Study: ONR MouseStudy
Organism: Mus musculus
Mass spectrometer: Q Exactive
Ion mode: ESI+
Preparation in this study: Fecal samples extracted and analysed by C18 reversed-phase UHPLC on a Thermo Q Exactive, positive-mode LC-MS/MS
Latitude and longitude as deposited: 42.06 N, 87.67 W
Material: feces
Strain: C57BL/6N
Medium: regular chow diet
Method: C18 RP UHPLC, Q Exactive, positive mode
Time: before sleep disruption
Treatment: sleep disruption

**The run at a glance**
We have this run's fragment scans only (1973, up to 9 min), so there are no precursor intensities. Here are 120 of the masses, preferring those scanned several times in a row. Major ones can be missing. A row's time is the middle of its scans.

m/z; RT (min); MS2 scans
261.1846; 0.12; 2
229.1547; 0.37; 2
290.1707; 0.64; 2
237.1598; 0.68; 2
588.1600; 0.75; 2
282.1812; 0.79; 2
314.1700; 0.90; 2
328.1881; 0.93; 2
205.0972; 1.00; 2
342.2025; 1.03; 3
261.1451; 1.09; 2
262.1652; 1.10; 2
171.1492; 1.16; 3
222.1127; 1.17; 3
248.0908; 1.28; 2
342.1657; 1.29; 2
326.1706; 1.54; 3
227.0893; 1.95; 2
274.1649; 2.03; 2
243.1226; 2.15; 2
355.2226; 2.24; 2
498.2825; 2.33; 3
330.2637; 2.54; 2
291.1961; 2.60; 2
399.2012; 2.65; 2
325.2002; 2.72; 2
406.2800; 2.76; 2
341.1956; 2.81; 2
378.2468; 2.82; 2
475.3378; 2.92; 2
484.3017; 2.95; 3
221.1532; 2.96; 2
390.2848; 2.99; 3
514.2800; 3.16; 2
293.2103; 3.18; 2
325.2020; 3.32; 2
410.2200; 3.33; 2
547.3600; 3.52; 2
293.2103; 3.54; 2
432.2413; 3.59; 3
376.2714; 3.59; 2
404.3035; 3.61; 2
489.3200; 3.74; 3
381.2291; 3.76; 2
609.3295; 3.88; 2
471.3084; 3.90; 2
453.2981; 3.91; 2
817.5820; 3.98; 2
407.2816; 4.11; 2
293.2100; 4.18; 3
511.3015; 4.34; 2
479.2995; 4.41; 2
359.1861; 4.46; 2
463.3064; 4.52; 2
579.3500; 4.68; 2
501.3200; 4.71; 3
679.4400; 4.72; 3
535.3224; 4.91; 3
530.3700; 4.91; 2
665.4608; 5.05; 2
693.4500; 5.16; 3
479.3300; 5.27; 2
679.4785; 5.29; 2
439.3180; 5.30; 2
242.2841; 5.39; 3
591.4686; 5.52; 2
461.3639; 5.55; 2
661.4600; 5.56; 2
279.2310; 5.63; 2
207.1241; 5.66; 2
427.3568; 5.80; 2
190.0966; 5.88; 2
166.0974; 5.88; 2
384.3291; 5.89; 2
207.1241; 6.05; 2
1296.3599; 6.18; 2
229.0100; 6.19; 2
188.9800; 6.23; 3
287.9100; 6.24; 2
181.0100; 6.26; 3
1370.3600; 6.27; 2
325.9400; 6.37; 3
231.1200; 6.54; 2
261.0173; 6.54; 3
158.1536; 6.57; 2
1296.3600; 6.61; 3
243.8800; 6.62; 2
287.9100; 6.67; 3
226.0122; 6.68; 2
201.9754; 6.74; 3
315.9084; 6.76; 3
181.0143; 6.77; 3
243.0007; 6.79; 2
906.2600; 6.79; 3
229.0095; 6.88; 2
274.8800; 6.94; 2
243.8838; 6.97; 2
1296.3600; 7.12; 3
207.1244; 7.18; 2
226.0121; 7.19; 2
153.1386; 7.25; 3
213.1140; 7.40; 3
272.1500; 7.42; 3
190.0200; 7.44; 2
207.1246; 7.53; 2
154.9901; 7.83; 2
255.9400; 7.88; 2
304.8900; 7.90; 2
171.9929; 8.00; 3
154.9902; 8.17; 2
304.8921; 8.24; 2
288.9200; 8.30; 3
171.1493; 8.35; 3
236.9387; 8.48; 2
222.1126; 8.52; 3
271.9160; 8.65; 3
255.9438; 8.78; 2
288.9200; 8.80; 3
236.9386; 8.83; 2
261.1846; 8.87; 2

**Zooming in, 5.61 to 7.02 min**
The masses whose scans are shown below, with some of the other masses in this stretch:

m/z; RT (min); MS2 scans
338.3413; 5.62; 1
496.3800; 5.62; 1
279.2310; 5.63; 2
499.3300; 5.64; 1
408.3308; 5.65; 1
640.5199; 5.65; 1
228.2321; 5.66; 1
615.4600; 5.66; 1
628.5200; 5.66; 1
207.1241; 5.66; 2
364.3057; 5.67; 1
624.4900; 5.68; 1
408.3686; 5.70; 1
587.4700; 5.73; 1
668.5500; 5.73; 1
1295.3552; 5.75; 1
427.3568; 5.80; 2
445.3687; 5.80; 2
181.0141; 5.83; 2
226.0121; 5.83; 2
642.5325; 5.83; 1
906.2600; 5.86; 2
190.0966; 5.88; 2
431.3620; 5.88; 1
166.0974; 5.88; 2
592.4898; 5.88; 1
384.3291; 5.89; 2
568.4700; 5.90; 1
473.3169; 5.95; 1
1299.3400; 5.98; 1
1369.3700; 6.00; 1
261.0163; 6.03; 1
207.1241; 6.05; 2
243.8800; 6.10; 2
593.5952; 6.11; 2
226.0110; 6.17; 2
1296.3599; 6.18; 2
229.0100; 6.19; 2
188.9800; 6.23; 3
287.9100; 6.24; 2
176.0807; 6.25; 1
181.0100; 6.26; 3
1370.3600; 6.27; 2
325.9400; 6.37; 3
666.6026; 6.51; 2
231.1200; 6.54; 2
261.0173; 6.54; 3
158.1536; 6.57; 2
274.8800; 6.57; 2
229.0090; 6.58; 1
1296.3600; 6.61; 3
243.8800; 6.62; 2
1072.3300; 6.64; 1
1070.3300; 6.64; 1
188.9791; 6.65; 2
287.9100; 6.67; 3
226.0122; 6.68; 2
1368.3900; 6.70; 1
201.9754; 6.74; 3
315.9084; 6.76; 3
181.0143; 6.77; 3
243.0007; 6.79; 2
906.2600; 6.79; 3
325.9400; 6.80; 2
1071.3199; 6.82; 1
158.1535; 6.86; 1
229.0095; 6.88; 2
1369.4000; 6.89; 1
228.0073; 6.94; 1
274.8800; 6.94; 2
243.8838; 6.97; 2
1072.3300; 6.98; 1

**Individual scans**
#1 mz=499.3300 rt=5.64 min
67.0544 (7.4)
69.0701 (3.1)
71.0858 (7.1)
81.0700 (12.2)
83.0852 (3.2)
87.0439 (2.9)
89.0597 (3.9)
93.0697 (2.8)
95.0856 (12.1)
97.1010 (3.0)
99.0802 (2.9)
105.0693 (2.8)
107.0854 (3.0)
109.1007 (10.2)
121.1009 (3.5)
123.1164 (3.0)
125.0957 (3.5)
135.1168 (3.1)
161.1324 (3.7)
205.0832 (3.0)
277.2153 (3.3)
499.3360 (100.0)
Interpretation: Small ions: 161.1324 C12H17+, 135.1168 C10H15+, 123.1164 C9H15+, 109.1007 C8H13+, 107.0854 C8H11+, 105.0693 C8H9+, 97.1010 C7H13+, 95.0856 C7H11+, 93.0697 C7H9+, 89.0597 C4H9O2+, 87.0439 C4H7O2+, 83.0852 C6H11+, 81.0700 C6H9+, 71.0858 C5H11+, 69.0701 C5H9+, 67.0544 C5H7+.

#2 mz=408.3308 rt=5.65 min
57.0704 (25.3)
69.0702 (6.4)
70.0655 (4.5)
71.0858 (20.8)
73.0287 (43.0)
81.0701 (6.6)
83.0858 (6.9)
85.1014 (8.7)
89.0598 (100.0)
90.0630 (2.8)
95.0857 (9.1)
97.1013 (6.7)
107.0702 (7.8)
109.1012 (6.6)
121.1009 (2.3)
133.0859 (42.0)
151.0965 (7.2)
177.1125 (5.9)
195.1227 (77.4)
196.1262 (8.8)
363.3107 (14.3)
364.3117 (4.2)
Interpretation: Tentatively 2-[2-[2-(2-dodecoxyethoxy)ethoxy]ethoxy]ethyl formate, CCCCCCCCCCCCOCCOCCOCCOCCOC=O or a related isomer (C21H42O6, [M+NH4]+). Confidence 0.69. Likely class: Carboxylic acids and derivatives.
Annotated peaks:
57.0704 = C4H9+
69.0702 = C5H9+
71.0858 = C5H11+
73.0287 = C3H5O2+
81.0701 = C6H9+
83.0858 = C6H11+
85.1014 = C6H13+
95.0857 = C7H11+
97.1013 = C7H13+
107.0702 = C4H11O3+
109.1012 = C8H13+
151.0965 = C6H15O4+
195.1227 = C8H19O5+
363.3107 = C20H43O5+ loss of CH3NO

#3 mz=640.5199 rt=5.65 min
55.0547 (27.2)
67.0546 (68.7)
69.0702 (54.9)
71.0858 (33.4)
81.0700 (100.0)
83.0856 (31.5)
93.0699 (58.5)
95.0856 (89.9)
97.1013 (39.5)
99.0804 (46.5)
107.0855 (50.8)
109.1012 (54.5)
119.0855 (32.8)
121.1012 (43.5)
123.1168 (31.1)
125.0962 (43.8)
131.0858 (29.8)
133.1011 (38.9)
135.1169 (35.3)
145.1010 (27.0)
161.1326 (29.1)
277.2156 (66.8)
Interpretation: Small ions: 161.1326 C12H17+, 145.1010 C11H13+, 135.1169 C10H15+, 131.0858 C10H11+, 123.1168 C9H15+, 119.0855 C9H11+, 109.1012 C8H13+, 107.0855 C8H11+, 97.1013 C7H13+, 95.0856 C7H11+, 93.0699 C7H9+, 83.0856 C6H11+, 81.0700 C6H9+, 71.0858 C5H11+, 69.0702 C5H9+, 67.0546 C5H7+, 55.0547 C4H7+.

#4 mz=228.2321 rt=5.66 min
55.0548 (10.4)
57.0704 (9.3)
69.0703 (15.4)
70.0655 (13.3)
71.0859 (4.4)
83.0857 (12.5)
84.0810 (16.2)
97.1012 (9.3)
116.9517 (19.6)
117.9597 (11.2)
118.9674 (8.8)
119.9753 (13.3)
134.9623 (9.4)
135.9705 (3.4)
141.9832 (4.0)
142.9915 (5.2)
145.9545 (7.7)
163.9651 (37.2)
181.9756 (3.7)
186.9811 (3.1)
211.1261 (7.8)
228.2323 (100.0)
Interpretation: Best ion formula, uncertain: C14H30NO+. This scan alone may not settle the call.

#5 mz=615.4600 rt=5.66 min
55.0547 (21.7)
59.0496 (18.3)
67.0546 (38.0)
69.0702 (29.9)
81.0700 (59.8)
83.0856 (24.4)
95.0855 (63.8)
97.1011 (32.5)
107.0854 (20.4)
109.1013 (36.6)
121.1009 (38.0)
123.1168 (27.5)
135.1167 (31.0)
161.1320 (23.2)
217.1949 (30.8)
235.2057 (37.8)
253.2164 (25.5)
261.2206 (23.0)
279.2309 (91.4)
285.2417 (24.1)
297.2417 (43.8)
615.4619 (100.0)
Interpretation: Small ions: 161.1320 C12H17+, 135.1167 C10H15+, 123.1168 C9H15+, 109.1013 C8H13+, 107.0854 C8H11+, 97.1011 C7H13+, 95.0855 C7H11+, 83.0856 C6H11+, 81.0700 C6H9+, 69.0702 C5H9+, 67.0546 C5H7+, 59.0496 C3H7O+, 55.0547 C4H7+. Tentative formulas, best first: C38H63O6+ 0.39. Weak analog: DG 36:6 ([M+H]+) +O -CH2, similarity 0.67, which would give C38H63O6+.

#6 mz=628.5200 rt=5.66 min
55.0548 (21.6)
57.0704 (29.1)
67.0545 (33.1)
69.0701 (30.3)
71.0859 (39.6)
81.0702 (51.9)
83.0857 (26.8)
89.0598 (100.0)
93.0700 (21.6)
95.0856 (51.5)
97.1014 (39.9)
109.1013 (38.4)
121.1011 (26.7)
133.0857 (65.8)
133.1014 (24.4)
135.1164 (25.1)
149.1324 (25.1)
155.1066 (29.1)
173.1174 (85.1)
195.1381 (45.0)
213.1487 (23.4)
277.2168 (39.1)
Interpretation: Small ions: 149.1324 C11H17+, 135.1164 C10H15+, 109.1013 C8H13+, 97.1014 C7H13+, 95.0856 C7H11+, 93.0700 C7H9+, 89.0598 C4H9O2+, 83.0857 C6H11+, 81.0702 C6H9+, 71.0859 C5H11+, 69.0701 C5H9+, 67.0545 C5H7+, 57.0704 C4H9+, 55.0548 C4H7+.

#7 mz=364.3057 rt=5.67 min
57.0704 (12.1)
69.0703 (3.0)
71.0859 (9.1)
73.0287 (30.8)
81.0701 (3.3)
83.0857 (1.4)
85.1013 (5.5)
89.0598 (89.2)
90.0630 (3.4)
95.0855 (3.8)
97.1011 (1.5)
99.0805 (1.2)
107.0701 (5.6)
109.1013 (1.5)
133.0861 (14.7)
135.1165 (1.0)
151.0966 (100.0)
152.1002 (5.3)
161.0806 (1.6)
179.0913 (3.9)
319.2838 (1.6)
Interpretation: [M+NH4]+ of C19H38O5; probably 2-[2-(2-dodecoxyethoxy)ethoxy]ethyl formate, CCCCCCCCCCCCOCCOCCOCCOC=O or a near isomer. Confidence 0.71. Likely class: Carboxylic acids and derivatives.
Annotated peaks:
57.0704 = C4H9+
71.0859 = C5H11+
73.0287 = C3H5O2+
85.1013 = C6H13+
107.0701 = C4H11O3+
151.0966 = C6H15O4+

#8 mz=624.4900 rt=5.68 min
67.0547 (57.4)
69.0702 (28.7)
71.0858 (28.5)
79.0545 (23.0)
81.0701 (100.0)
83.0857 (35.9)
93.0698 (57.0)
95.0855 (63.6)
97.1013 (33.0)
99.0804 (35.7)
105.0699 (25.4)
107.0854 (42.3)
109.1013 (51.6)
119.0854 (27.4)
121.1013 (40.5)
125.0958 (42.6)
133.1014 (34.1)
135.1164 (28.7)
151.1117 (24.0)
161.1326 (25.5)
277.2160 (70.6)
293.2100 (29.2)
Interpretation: Small ions: 161.1326 C12H17+, 135.1164 C10H15+, 119.0854 C9H11+, 109.1013 C8H13+, 107.0854 C8H11+, 105.0699 C8H9+, 97.1013 C7H13+, 95.0855 C7H11+, 93.0698 C7H9+, 83.0857 C6H11+, 81.0701 C6H9+, 79.0545 C6H7+, 71.0858 C5H11+, 69.0702 C5H9+, 67.0547 C5H7+.

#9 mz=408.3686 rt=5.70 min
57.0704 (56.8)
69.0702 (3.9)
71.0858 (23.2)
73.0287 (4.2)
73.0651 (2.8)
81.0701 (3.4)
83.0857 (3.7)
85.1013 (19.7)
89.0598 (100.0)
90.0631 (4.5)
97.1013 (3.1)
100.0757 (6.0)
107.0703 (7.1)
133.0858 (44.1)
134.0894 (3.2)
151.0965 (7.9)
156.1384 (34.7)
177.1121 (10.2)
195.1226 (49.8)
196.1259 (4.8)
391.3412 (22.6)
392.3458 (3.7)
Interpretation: Best ion formula, uncertain: C22H50NO5+. Another ion of the same compound would help confirm this. Confidence 0.59.
Annotated peaks:
57.0704 = C4H9+
71.0858 = C5H11+
73.0287 = C3H5O2+
85.1013 = C6H13+
107.0703 = C4H11O3+
151.0965 = C6H15O4+
156.1384 = C9H18NO+
195.1226 = C8H19O5+
391.3412 = C22H47O5+ loss of NH3

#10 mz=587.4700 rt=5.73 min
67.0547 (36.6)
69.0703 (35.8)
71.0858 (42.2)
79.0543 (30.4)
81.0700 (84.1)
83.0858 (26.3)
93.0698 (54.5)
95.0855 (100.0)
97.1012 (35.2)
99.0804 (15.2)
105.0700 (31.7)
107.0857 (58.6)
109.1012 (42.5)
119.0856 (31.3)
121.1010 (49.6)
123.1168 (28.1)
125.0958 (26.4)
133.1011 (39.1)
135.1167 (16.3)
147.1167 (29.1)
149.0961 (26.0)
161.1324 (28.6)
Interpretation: Best ion formula, uncertain: C37H63O5+. Another ion of the same compound would help confirm this. Confidence 0.77.
Annotated peaks:
67.0547 = C5H7+
69.0703 = C5H9+
71.0858 = C5H11+
79.0543 = C6H7+
81.0700 = C6H9+
83.0858 = C6H11+
93.0698 = C7H9+
95.0855 = C7H11+
97.1012 = C7H13+
99.0804 = C6H11O+
105.0700 = C8H9+
107.0857 = C8H11+
109.1012 = C8H13+
119.0856 = C9H11+
123.1168 = C9H15+
125.0958 = C8H13O+
135.1167 = C10H15+
147.1167 = C11H15+
149.0961 = C10H13O+
161.1324 = C12H17+

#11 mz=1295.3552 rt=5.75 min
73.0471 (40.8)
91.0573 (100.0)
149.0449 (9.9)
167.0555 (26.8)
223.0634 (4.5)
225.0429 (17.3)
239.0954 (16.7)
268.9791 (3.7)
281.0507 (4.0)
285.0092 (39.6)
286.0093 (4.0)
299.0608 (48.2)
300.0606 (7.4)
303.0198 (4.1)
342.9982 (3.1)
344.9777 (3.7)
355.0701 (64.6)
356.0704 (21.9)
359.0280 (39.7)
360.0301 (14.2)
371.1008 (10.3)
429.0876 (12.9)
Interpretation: Reads as siloxane background ion. Confidence 0.95.

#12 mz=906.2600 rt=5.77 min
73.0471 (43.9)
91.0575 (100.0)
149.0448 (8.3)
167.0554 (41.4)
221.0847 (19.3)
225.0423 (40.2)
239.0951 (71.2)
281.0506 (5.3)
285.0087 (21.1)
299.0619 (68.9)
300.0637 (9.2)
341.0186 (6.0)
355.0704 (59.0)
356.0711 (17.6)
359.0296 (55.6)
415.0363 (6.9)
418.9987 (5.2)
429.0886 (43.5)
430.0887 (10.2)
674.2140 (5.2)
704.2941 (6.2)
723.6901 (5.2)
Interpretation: Reads as siloxane background ion. Confidence 0.95.

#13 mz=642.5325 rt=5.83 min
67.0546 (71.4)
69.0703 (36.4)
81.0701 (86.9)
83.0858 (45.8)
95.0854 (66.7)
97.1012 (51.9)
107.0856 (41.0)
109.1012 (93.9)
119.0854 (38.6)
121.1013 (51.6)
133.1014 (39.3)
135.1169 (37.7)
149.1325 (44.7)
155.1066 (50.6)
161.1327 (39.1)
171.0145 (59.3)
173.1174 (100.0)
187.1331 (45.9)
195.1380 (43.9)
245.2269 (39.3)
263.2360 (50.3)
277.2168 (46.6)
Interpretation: Small ions: 161.1327 C12H17+, 149.1325 C11H17+, 135.1169 C10H15+, 119.0854 C9H11+, 109.1012 C8H13+, 107.0856 C8H11+, 97.1012 C7H13+, 95.0854 C7H11+, 83.0858 C6H11+, 81.0701 C6H9+, 69.0703 C5H9+, 67.0546 C5H7+. Tentative formulas, best first: C37H72NO7+ 0.31.

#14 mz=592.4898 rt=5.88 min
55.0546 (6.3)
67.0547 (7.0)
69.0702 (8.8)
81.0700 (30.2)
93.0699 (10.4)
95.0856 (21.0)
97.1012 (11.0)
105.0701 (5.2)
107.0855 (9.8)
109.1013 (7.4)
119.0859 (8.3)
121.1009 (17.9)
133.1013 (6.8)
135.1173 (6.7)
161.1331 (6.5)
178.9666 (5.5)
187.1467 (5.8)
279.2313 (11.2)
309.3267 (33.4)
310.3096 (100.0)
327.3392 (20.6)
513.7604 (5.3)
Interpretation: Best ion formula, uncertain: C36H66NO5+. Confidence 0.51.
Annotated peaks:
55.0546 = C4H7+
67.0547 = C5H7+
69.0702 = C5H9+
81.0700 = C6H9+
93.0699 = C7H9+
95.0856 = C7H11+
97.1012 = C7H13+
105.0701 = C8H9+
107.0855 = C8H11+
109.1013 = C8H13+
119.0859 = C9H11+
135.1173 = C10H15+
161.1331 = C12H17+
279.2313 = C18H31O2+
310.3096 = C20H40NO+

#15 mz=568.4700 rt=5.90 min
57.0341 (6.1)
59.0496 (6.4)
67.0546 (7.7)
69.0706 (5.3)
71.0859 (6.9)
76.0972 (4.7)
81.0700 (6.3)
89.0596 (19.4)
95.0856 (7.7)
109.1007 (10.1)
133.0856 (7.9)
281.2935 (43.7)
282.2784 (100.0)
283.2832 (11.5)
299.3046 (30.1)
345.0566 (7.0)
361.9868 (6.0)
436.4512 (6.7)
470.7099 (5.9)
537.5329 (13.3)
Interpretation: Small ions: 109.1007 C8H13+, 95.0856 C7H11+, 89.0596 C4H9O2+, 81.0700 C6H9+, 71.0859 C5H11+, 69.0706 C5H9+, 67.0546 C5H7+, 59.0496 C3H7O+, 57.0341 C3H5O+.

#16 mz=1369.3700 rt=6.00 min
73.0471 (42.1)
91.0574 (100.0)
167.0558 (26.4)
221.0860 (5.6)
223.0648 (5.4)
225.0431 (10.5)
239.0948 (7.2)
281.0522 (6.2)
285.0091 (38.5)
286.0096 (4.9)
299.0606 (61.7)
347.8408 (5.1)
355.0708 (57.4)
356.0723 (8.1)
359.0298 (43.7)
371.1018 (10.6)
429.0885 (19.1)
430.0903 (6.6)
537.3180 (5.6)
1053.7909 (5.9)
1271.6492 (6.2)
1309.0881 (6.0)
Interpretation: Reads as siloxane background ion. Confidence 0.95.

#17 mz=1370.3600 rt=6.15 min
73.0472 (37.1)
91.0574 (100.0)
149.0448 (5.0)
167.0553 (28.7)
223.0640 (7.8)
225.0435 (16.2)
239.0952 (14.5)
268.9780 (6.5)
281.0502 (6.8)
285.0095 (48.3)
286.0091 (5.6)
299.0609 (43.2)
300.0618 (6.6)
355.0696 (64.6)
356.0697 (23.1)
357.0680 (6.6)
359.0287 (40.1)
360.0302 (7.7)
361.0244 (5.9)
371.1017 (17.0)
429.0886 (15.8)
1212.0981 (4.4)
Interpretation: Reads as siloxane background ion. Confidence 0.95.

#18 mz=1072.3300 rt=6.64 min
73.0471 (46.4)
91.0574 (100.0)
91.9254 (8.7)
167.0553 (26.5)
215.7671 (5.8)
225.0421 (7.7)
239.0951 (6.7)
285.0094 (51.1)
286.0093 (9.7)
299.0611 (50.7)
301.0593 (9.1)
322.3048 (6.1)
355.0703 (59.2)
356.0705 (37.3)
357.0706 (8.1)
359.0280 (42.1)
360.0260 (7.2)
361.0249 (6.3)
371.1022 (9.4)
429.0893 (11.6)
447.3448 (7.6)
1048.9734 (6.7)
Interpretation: Reads as siloxane background ion. Confidence 0.95.

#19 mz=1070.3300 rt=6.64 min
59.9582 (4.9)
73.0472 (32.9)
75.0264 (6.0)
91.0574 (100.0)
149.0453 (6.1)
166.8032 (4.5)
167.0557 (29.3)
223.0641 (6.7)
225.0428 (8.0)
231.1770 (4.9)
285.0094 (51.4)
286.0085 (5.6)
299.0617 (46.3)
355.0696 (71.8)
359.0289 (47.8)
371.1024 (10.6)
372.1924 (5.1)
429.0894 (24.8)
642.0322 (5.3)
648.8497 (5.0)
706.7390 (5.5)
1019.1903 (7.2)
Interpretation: Reads as siloxane background ion. Confidence 0.95.

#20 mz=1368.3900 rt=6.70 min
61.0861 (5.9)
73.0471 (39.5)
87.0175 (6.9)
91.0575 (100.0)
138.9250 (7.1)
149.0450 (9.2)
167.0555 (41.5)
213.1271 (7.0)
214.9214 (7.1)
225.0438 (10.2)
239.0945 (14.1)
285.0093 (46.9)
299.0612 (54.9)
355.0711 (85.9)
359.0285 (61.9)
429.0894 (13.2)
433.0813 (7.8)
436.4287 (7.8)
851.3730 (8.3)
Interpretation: Reads as siloxane background ion. Confidence 0.95.

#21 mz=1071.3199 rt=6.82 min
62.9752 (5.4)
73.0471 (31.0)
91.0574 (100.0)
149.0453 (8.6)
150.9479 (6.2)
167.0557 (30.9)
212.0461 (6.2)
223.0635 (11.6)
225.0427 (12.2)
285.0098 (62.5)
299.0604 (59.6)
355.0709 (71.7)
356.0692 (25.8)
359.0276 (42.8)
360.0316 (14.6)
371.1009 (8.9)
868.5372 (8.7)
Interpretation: Reads as siloxane background ion. Confidence 0.95.

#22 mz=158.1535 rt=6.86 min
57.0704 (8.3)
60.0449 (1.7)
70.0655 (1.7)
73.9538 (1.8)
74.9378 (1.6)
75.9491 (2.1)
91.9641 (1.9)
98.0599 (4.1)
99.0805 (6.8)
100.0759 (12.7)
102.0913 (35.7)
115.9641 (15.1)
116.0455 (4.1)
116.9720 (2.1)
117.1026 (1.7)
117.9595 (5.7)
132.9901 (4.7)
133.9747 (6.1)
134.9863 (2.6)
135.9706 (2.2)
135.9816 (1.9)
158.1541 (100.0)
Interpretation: C9H20NO+; most likely C9H19NO as [M+H]+. No structure assigned. Confidence 0.93.
Annotated peaks:
57.0704 = C4H9+
60.0449 = C2H6NO+ loss of C7H14
70.0655 = C4H8N+ loss of C5H12O
99.0805 = C6H11O+ loss of C3H9N
100.0759 = C5H10NO+ loss of C4H10
102.0913 = C5H12NO+ loss of C4H8
158.1541 = precursor

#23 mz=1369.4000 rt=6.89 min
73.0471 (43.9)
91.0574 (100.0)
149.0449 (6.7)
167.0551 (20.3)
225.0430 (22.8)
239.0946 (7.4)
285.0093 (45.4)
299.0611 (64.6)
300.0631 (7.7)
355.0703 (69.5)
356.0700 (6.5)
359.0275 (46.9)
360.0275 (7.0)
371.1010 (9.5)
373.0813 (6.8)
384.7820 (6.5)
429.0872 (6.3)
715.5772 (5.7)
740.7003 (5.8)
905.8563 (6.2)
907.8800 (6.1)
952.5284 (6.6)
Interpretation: Reads as siloxane background ion. Confidence 0.95.

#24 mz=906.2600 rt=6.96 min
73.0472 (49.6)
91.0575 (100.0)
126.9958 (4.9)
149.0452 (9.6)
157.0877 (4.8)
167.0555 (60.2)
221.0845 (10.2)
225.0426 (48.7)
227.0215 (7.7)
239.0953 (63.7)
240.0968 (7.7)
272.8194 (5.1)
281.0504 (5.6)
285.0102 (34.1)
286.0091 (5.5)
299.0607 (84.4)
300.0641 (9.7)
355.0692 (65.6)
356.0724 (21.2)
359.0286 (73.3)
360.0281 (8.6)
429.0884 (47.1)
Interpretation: Reads as siloxane background ion. Confidence 0.95.

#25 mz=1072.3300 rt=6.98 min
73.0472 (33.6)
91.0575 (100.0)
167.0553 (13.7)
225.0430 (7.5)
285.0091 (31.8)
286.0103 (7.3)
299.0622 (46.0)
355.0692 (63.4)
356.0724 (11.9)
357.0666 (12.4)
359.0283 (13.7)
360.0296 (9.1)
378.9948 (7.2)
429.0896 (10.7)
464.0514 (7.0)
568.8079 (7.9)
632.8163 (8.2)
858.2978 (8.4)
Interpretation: Reads as siloxane background ion. Confidence 0.95.

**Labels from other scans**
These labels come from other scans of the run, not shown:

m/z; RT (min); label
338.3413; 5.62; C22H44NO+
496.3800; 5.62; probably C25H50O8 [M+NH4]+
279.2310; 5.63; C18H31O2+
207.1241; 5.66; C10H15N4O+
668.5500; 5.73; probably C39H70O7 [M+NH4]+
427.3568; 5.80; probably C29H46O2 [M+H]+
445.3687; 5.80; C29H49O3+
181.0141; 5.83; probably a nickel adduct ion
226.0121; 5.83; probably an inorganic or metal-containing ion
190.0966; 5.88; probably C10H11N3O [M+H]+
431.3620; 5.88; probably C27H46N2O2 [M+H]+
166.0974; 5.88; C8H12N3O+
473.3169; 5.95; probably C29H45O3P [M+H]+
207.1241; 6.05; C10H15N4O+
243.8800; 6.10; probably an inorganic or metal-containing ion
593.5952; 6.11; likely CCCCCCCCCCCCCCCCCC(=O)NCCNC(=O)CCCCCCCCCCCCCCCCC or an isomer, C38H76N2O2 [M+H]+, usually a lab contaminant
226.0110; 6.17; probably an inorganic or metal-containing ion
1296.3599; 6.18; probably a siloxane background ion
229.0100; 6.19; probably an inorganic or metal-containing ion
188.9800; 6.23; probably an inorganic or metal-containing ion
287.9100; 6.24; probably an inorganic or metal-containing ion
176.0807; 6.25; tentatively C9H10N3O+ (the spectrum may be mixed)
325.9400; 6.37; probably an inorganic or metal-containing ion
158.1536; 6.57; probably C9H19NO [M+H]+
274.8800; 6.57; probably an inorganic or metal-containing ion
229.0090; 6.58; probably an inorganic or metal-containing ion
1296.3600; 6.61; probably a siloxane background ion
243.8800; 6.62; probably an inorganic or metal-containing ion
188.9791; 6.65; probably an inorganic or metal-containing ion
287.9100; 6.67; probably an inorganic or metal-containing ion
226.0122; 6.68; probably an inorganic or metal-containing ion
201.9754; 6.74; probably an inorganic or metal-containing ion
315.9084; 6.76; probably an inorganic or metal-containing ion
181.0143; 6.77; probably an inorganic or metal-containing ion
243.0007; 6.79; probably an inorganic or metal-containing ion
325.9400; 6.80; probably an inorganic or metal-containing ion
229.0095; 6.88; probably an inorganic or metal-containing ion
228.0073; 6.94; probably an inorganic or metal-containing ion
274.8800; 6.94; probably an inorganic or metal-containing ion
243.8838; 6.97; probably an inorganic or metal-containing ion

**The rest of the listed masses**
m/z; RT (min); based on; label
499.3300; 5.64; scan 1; no label
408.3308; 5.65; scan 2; tentatively 2-[2-[2-(2-dodecoxyethoxy)ethoxy]ethoxy]ethyl formate or an isomer, C21H42O6 [M+NH4]+, usually a lab contaminant
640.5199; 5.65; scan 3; no label
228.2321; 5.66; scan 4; tentatively C14H30NO+
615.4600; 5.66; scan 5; no label
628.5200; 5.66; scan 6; no label
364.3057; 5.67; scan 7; likely 2-[2-(2-dodecoxyethoxy)ethoxy]ethyl formate or an isomer, C19H38O5 [M+NH4]+, usually a lab contaminant
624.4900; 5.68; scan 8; no label
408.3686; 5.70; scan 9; tentatively C22H50NO5+
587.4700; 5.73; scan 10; tentatively C37H63O5+
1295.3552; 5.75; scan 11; probably a siloxane background ion
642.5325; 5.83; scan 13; no label
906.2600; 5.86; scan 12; probably a siloxane background ion
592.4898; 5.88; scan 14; tentatively C36H66NO5+
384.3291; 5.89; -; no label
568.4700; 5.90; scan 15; no label
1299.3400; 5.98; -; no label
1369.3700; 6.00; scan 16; probably a siloxane background ion
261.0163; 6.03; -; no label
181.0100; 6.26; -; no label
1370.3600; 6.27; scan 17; probably a siloxane background ion
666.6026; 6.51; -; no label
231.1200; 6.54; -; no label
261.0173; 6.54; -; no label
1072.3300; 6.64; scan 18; probably a siloxane background ion
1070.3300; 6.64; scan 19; probably a siloxane background ion
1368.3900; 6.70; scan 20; probably a siloxane background ion
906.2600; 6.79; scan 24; probably a siloxane background ion
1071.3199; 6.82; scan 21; probably a siloxane background ion
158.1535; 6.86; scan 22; probably C9H19NO [M+H]+
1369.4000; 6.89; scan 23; probably a siloxane background ion
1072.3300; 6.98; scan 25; probably a siloxane background ion